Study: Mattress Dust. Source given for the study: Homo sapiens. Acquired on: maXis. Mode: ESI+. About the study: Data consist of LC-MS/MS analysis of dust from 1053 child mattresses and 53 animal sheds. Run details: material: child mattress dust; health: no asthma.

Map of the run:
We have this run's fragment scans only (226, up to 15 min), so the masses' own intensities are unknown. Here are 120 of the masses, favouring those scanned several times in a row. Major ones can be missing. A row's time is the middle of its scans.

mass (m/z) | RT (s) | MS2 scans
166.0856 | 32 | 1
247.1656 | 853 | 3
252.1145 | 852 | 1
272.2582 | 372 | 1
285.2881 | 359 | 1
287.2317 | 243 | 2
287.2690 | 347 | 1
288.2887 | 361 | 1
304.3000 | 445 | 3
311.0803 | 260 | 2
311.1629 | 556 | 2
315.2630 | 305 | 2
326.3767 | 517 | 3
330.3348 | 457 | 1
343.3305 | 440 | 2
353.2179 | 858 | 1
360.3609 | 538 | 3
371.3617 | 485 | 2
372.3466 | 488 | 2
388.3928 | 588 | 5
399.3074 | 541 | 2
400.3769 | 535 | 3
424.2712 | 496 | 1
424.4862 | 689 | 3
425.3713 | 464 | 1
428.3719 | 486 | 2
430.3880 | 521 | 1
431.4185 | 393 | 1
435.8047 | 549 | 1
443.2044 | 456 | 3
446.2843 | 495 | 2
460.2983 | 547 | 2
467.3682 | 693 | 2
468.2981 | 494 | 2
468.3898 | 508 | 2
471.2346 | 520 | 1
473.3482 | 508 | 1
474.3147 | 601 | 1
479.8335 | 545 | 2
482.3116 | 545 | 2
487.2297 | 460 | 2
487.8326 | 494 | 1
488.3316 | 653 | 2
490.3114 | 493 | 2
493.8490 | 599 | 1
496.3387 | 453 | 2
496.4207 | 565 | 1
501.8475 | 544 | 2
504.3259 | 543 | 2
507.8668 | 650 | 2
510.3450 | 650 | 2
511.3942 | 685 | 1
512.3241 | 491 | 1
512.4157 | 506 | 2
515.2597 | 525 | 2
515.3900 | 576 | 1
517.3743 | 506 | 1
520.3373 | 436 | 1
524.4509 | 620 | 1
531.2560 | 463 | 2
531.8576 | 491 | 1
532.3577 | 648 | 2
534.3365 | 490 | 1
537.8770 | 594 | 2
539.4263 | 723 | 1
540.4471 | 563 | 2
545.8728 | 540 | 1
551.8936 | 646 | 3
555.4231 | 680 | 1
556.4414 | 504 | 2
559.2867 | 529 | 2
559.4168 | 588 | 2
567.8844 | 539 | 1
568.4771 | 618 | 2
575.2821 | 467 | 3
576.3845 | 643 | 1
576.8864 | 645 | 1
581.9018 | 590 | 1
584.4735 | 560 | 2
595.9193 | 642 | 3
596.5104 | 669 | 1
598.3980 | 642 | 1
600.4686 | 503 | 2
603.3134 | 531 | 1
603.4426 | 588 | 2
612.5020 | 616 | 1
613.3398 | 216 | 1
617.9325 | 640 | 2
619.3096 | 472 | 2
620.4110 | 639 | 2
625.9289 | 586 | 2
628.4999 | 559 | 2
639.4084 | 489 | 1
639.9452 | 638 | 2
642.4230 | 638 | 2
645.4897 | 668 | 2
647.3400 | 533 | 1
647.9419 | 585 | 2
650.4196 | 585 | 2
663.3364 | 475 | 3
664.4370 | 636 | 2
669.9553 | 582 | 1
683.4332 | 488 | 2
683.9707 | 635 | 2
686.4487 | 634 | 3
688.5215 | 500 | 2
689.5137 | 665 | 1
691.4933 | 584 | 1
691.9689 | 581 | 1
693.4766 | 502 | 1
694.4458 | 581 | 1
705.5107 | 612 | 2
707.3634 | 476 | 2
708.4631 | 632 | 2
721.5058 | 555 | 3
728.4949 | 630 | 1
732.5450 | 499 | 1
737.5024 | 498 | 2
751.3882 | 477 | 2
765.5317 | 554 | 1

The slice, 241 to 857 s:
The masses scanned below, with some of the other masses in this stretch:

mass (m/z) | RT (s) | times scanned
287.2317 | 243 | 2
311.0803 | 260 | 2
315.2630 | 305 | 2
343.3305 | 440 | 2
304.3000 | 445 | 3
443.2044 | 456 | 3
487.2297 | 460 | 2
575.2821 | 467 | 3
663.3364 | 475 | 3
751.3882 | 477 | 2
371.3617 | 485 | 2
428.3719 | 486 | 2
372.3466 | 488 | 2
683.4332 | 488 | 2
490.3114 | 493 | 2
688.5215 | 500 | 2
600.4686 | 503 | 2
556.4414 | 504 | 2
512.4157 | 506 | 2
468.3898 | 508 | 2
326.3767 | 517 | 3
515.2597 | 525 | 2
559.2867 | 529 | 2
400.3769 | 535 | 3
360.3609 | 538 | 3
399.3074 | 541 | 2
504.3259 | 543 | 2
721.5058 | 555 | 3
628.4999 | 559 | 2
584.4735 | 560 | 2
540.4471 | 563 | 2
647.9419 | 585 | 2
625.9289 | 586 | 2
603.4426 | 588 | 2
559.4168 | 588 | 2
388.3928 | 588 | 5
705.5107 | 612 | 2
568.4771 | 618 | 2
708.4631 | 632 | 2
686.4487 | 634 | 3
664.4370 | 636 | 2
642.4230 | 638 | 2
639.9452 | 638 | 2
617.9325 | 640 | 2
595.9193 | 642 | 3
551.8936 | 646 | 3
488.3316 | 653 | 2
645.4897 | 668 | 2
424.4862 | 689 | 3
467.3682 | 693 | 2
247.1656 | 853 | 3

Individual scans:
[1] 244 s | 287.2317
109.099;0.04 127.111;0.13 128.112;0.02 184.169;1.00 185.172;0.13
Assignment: Fragment formulas: 184.169 C11H22NO+, 127.111 C8H15O+. [M+H]+ of C15H30N2O3, probably carboxymethyl-dimethyl-[3-(octanoylamino)propyl]azanium, CCCCCCCC(=O)NCCC[N+](C)(C)CC(=O)[O-].
Possible structures for C15H30N2O3 [M+H]+ (probability): carboxymethyl-dimethyl-[3-(octanoylamino)propyl]azanium, CCCCCCCC(=O)NCCC[N+](C)(C)CC(=O)[O-]: 0.82; something else: 0.18

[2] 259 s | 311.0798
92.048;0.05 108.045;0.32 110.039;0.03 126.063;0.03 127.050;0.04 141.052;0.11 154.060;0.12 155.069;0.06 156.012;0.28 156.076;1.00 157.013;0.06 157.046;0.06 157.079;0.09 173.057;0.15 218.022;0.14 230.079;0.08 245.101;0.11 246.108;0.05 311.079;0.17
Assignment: Assigned product ions: 156.076 C6H10N3O2+, 156.012 C6H6NO2S+, 108.045 C6H6NO+. [M+H]+ of C12H14N4O4S, probably Sulfadimethoxine, COc1cc(NS(=O)(=O)c2ccc(N)cc2)nc(OC)n1. Class: Benzene and substituted derivatives.
Possible structures for C12H14N4O4S [M+H]+ (probability): Sulfadimethoxine, COc1cc(NS(=O)(=O)c2ccc(N)cc2)nc(OC)n1: 0.78; sulphamoprine, COc1cc(OC)nc(NS(=O)(=O)c2ccc(N)cc2)n1: 0.09; Sulfadoxine, COc1ncnc(NS(=O)(=O)c2ccc(N)cc2)c1OC: 0.05; something else: 0.08

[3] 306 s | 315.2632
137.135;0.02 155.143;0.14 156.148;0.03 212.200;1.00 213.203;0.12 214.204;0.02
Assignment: Fragment formulas: 212.200 C13H26NO+, 155.143 C10H19O+. [M+H]+ of C17H34N2O3; best candidate, uncertain: 2-[3-(decanoylamino)propyl-dimethylazaniumyl]acetate, CCCCCCCCCC(=O)NCCC[N+](C)(C)CC(=O)[O-].
Possible structures for C17H34N2O3 [M+H]+ (probability): 2-[3-(decanoylamino)propyl-dimethylazaniumyl]acetate, CCCCCCCCCC(=O)NCCC[N+](C)(C)CC(=O)[O-]: 0.54; something else: 0.46

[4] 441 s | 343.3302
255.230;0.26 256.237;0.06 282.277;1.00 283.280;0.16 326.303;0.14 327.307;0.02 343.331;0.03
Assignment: Peaks explained: 326.303 C20H40NO2+, 282.277 C18H36NO+, 255.230 C16H31O2+. Likely formula C20H42N2O2 ([M+H]+, ion C20H43N2O2+).

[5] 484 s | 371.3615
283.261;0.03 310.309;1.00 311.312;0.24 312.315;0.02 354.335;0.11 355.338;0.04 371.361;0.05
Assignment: Peaks explained: 354.335 C22H44NO2+, 310.309 C20H40NO+. Likely formula C22H46N2O2 ([M+H]+, ion C22H47N2O2+).

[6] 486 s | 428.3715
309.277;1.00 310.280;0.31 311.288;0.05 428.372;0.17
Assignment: Likely formula C25H50NO4 ([M]+, ion C25H50NO4+).
Possible structures for C25H50NO4 [M]+ (probability): CCCCCCCCC=CCCCCCCCC(=O)OCC[N+](C)(CCO)CCO: 0.38; something else: 0.62

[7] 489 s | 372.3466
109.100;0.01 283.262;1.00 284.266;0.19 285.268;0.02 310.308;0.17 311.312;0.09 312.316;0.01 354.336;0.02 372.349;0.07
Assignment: Assigned product ions: 310.308 C20H40NO+, 283.262 C18H35O2+. Likely formula C22H45NO3 ([M+H]+, ion C22H46NO3+).
Possible structures for C22H46NO3 [M]+ (probability): 2-hexadecanoyloxyethyl-(2-hydroxyethyl)-dimethylazanium, CCCCCCCCCCCCCCCC(=O)OCC[N+](C)(C)CCO: 0.11; something else: 0.89

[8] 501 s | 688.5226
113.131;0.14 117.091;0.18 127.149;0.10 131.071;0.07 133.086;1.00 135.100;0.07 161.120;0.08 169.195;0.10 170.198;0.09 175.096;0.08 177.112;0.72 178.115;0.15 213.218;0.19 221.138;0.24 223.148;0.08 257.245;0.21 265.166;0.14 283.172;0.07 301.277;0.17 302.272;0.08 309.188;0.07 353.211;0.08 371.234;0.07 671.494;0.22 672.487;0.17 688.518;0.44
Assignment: Assigned product ions: 671.494 C34H71O12+, 257.245 C16H33O2+, 221.138 C10H21O5+. [M+NH4]+ of C34H70O12; a weak lead is CCCCCCCCCCCCOCCOCCOCCOCCOCCOCCOCCOCCOCCOCCOCCO or something close to it.

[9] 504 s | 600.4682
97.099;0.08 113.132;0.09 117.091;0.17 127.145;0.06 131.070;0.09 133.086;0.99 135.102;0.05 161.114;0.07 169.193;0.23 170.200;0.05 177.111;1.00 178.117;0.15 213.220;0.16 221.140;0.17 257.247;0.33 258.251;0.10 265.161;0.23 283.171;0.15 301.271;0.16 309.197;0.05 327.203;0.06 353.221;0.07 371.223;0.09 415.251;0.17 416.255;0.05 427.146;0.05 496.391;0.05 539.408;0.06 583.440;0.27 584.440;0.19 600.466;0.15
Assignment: [M+NH4]+ of C30H62O10; a weak lead is Polidocanol, CCCCCCCCCCCCOCCOCCOCCOCCOCCOCCOCCOCCOCCO or something close to it.

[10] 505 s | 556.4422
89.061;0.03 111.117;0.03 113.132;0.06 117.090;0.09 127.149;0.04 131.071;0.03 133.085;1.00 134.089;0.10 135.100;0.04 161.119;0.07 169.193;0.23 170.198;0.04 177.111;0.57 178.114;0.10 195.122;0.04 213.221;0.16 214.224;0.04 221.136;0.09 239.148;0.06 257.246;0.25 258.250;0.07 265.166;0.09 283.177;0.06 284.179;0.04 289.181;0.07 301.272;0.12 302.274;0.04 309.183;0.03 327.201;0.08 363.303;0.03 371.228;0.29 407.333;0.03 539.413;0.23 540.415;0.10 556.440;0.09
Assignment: Peaks explained: 371.228 C16H35O9+, 257.246 C16H33O2+, 169.193 C12H25+. [M+NH4]+ of C28H58O9; a weak lead is Octaethylene glycol monododecyl ether, CCCCCCCCCCCCOCCOCCOCCOCCOCCOCCOCCOCCO or something close to it.

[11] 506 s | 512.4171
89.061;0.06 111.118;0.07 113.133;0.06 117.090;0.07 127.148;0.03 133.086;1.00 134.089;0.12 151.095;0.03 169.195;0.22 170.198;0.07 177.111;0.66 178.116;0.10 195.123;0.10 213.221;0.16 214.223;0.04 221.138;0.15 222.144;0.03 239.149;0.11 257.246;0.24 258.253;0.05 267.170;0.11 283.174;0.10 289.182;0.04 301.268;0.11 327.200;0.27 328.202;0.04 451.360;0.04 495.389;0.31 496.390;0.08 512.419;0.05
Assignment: Peaks explained: 495.389 C26H55O8+, 327.200 C14H31O8+, 257.246 C16H33O2+. [M+NH4]+ of C26H54O8; a weak lead is Dodecylheptaglycol, CCCCCCCCCCCCOCCOCCOCCOCCOCCOCCOCCO or something close to it.

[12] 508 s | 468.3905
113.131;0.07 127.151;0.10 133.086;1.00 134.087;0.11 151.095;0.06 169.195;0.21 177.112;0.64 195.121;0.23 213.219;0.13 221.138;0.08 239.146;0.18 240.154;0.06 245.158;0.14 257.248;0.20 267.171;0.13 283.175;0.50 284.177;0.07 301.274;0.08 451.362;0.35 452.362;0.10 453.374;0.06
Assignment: Assigned product ions: 451.362 C24H51O7+, 283.175 C12H27O7+. [M+NH4]+ of C24H50O7; a weak lead is Hexaethylene glycol monododecyl ether, CCCCCCCCCCCCOCCOCCOCCOCCOCCOCCO or something close to it.

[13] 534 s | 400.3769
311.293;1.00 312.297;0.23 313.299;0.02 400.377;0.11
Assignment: [M]+ of C24H50NO3; a weak lead is 2-hydroxyethyl-dimethyl-(2-octadecanoyloxyethyl)azanium, CCCCCCCCCCCCCCCCCC(=O)OCC[N+](C)(C)CCO or something close to it.

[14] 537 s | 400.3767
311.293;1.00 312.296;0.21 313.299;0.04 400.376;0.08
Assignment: [M]+ of C24H50NO3; a weak lead is 2-hydroxyethyl-dimethyl-(2-octadecanoyloxyethyl)azanium, CCCCCCCCCCCCCCCCCC(=O)OCC[N+](C)(C)CCO or something close to it.

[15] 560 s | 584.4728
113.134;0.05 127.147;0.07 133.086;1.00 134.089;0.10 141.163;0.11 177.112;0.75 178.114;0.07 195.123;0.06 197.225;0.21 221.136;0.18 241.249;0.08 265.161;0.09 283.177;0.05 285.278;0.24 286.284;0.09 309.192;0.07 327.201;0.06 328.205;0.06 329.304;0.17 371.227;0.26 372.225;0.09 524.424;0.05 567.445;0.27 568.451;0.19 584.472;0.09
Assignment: [M+NH4]+ of C30H62O9; a weak lead is CCCCCCCCCCCCCCOCCOCCOCCOCCOCCOCCOCCOCCO or something close to it.

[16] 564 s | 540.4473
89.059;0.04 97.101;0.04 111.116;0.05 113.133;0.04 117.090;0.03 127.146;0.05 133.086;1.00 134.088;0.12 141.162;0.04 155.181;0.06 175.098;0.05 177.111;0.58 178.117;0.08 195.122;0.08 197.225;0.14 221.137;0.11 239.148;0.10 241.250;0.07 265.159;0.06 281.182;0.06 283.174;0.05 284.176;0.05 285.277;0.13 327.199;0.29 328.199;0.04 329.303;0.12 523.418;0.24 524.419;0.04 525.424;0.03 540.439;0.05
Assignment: Likely formula C28H58O8 ([M+NH4]+, ion C28H62NO8+). Class: Organooxygen compounds. This scan alone may not settle the call.
Possible structures for C28H58O8 [M+NH4]+ (probability): CCCCCCCCCCCCCCOCCOCCOCCOCCOCCOCCOCCO: 0.36; something else: 0.64

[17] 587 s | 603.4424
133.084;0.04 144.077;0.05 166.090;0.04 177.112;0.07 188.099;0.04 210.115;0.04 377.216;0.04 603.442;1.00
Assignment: Likely formula C31H64O9 ([M+Na]+, ion C31H64NaO9+).
Possible structures for C31H64O9 [M+Na]+ (probability): CCCCCCCCCCCCCCCOCCOCCOCCOCCOCCOCCOCCOCCO: 0.28; CCCCCCCCCCCCCOCCOCCOCCOCCOCCOCCOCCOCCOCC: 0.16; CCCCCCCCCCCCOCC(C)OCC(C)OCC(C)OCCOCCOCCOCCOCCO: 0.04; something else: 0.52

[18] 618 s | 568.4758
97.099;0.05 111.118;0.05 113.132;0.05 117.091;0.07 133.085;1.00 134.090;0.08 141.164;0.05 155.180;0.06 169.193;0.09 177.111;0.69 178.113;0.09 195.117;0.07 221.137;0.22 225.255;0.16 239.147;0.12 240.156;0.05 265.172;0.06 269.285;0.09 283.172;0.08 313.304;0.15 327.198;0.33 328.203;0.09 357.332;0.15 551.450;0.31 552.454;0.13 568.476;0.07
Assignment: Peaks explained: 551.450 C30H63O8+, 327.198 C14H31O8+. [M+NH4]+ of C30H62O8; a weak lead is CCCCCCCCCCCCCCCCOCCOCCOCCOCCOCCOCCOCCO or something close to it.

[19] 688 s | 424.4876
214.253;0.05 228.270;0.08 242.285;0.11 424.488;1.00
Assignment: Assigned ions: 242.285 C16H36N+, 228.270 C15H34N+. Likely formula C29H62N ([M]+, ion C29H62N+).
Possible structures for C29H62N [M]+ (probability): dimethyl-tetradecyl-tridecylazanium, CCCCCCCCCCCCCC[N+](C)(C)CCCCCCCCCCCCC: 0.44; CCCCCCCCCCCCCCC[N+](C)(C)CCCCCCCCCCCC (in silico): 0.06; something else: 0.50

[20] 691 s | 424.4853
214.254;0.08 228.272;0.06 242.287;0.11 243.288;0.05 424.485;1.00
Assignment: Assigned ions: 242.287 C16H36N+, 214.254 C14H32N+. Likely formula C29H62N ([M]+, ion C29H62N+). Class: Organonitrogen compounds.
Possible structures for C29H62N [M]+ (probability): dimethyl-tetradecyl-tridecylazanium, CCCCCCCCCCCCCC[N+](C)(C)CCCCCCCCCCCCC: 0.44; CCCCCCCCCCCCCCC[N+](C)(C)CCCCCCCCCCCC (in silico): 0.06; something else: 0.50

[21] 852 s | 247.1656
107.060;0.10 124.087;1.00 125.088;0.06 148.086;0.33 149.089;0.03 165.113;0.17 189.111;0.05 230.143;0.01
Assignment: Fragment formulas: 148.086 C8H10N3+, 124.087 C6H10N3+. Ion formula probably C12H19N6+.

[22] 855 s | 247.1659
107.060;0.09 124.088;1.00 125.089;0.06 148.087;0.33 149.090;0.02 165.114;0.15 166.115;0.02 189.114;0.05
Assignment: Ion formula probably C12H19N6+.

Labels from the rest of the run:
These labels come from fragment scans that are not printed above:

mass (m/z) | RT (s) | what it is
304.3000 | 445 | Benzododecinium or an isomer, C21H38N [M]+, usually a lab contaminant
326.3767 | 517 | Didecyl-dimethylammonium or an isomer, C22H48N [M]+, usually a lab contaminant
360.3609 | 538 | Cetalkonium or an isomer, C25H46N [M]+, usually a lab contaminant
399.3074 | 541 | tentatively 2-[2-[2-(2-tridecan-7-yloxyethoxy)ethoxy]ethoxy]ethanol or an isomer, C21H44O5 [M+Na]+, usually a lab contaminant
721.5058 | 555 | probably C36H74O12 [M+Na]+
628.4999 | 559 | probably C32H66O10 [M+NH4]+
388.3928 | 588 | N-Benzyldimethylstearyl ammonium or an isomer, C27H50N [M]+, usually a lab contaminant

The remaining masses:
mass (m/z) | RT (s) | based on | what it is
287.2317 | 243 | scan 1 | likely carboxymethyl-dimethyl-[3-(octanoylamino)propyl]azanium, C15H30N2O3 [M+H]+, usually a lab contaminant
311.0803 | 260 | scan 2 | likely Sulfadimethoxine, C12H14N4O4S [M+H]+, often an added standard
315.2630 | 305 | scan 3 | tentatively 2-[3-(decanoylamino)propyl-dimethylazaniumyl]acetate, C17H34N2O3 [M+H]+, usually a lab contaminant
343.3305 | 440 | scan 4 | probably C20H42N2O2 [M+H]+
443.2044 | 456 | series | likely an ethoxylated polymer, in a series 44.026 Da apart in neutral mass
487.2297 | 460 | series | likely an ethoxylated polymer, in a series 44.026 Da apart in neutral mass
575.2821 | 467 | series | likely an ethoxylated polymer, in a series 44.026 Da apart in neutral mass
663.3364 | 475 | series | likely an ethoxylated polymer, in a series 44.026 Da apart in neutral mass
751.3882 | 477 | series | likely an ethoxylated polymer, in a series 44.026 Da apart in neutral mass
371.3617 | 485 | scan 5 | probably C22H46N2O2 [M+H]+
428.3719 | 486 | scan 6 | probably C25H50NO4 [M]+
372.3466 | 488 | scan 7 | probably C22H45NO3 [M+H]+
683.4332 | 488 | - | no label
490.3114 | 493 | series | likely an ethoxylated polymer, in a series 44.026 Da apart in neutral mass
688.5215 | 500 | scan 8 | tentatively CCCCCCCCCCCCOCCOCCOCCOCCOCCOCCOCCOCCOCCOCCOCCO or an isomer, C34H70O12 [M+NH4]+, usually a lab contaminant
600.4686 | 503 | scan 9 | tentatively Polidocanol or an isomer, C30H62O10 [M+NH4]+, usually a lab contaminant
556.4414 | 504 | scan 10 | tentatively Octaethylene glycol monododecyl ether or an isomer, C28H58O9 [M+NH4]+, usually a lab contaminant
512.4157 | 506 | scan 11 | tentatively Dodecylheptaglycol or an isomer, C26H54O8 [M+NH4]+, usually a lab contaminant
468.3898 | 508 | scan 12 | tentatively Hexaethylene glycol monododecyl ether or an isomer, C24H50O7 [M+NH4]+, usually a lab contaminant
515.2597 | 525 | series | likely an ethoxylated polymer, in a series 44.026 Da apart in neutral mass
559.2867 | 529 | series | likely an ethoxylated polymer, in a series 44.026 Da apart in neutral mass
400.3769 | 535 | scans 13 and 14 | tentatively 2-hydroxyethyl-dimethyl-(2-octadecanoyloxyethyl)azanium or an isomer, C24H50NO3 [M]+, usually a lab contaminant
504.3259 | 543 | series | likely an ethoxylated polymer, in a series 44.026 Da apart in neutral mass
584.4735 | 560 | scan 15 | tentatively CCCCCCCCCCCCCCOCCOCCOCCOCCOCCOCCOCCOCCO or an isomer, C30H62O9 [M+NH4]+, usually a lab contaminant
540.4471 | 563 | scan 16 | probably C28H58O8 [M+NH4]+
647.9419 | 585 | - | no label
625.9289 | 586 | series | likely an ethoxylated polymer, in a series 44.026 Da apart in neutral mass
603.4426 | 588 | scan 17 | probably C31H64O9 [M+Na]+
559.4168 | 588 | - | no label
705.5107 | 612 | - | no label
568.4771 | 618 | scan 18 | tentatively CCCCCCCCCCCCCCCCOCCOCCOCCOCCOCCOCCOCCO or an isomer, C30H62O8 [M+NH4]+, usually a lab contaminant
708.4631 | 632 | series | likely an ethoxylated polymer, in a series 44.026 Da apart in neutral mass
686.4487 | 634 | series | likely an ethoxylated polymer, in a series 44.026 Da apart in neutral mass
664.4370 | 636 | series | likely an ethoxylated polymer, in a series 44.026 Da apart in neutral mass
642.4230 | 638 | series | likely an ethoxylated polymer, in a series 44.026 Da apart in neutral mass
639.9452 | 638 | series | likely an ethoxylated polymer, in a series 44.026 Da apart in neutral mass
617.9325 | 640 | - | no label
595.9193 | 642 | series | likely an ethoxylated polymer, in a series 44.026 Da apart in neutral mass
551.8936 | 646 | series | likely an ethoxylated polymer, in a series 44.026 Da apart in neutral mass
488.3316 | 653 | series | likely an ethoxylated polymer, in a series 44.026 Da apart in neutral mass
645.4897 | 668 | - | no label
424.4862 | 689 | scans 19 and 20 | probably C29H62N [M]+
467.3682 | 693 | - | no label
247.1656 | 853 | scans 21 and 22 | tentatively C12H19N6+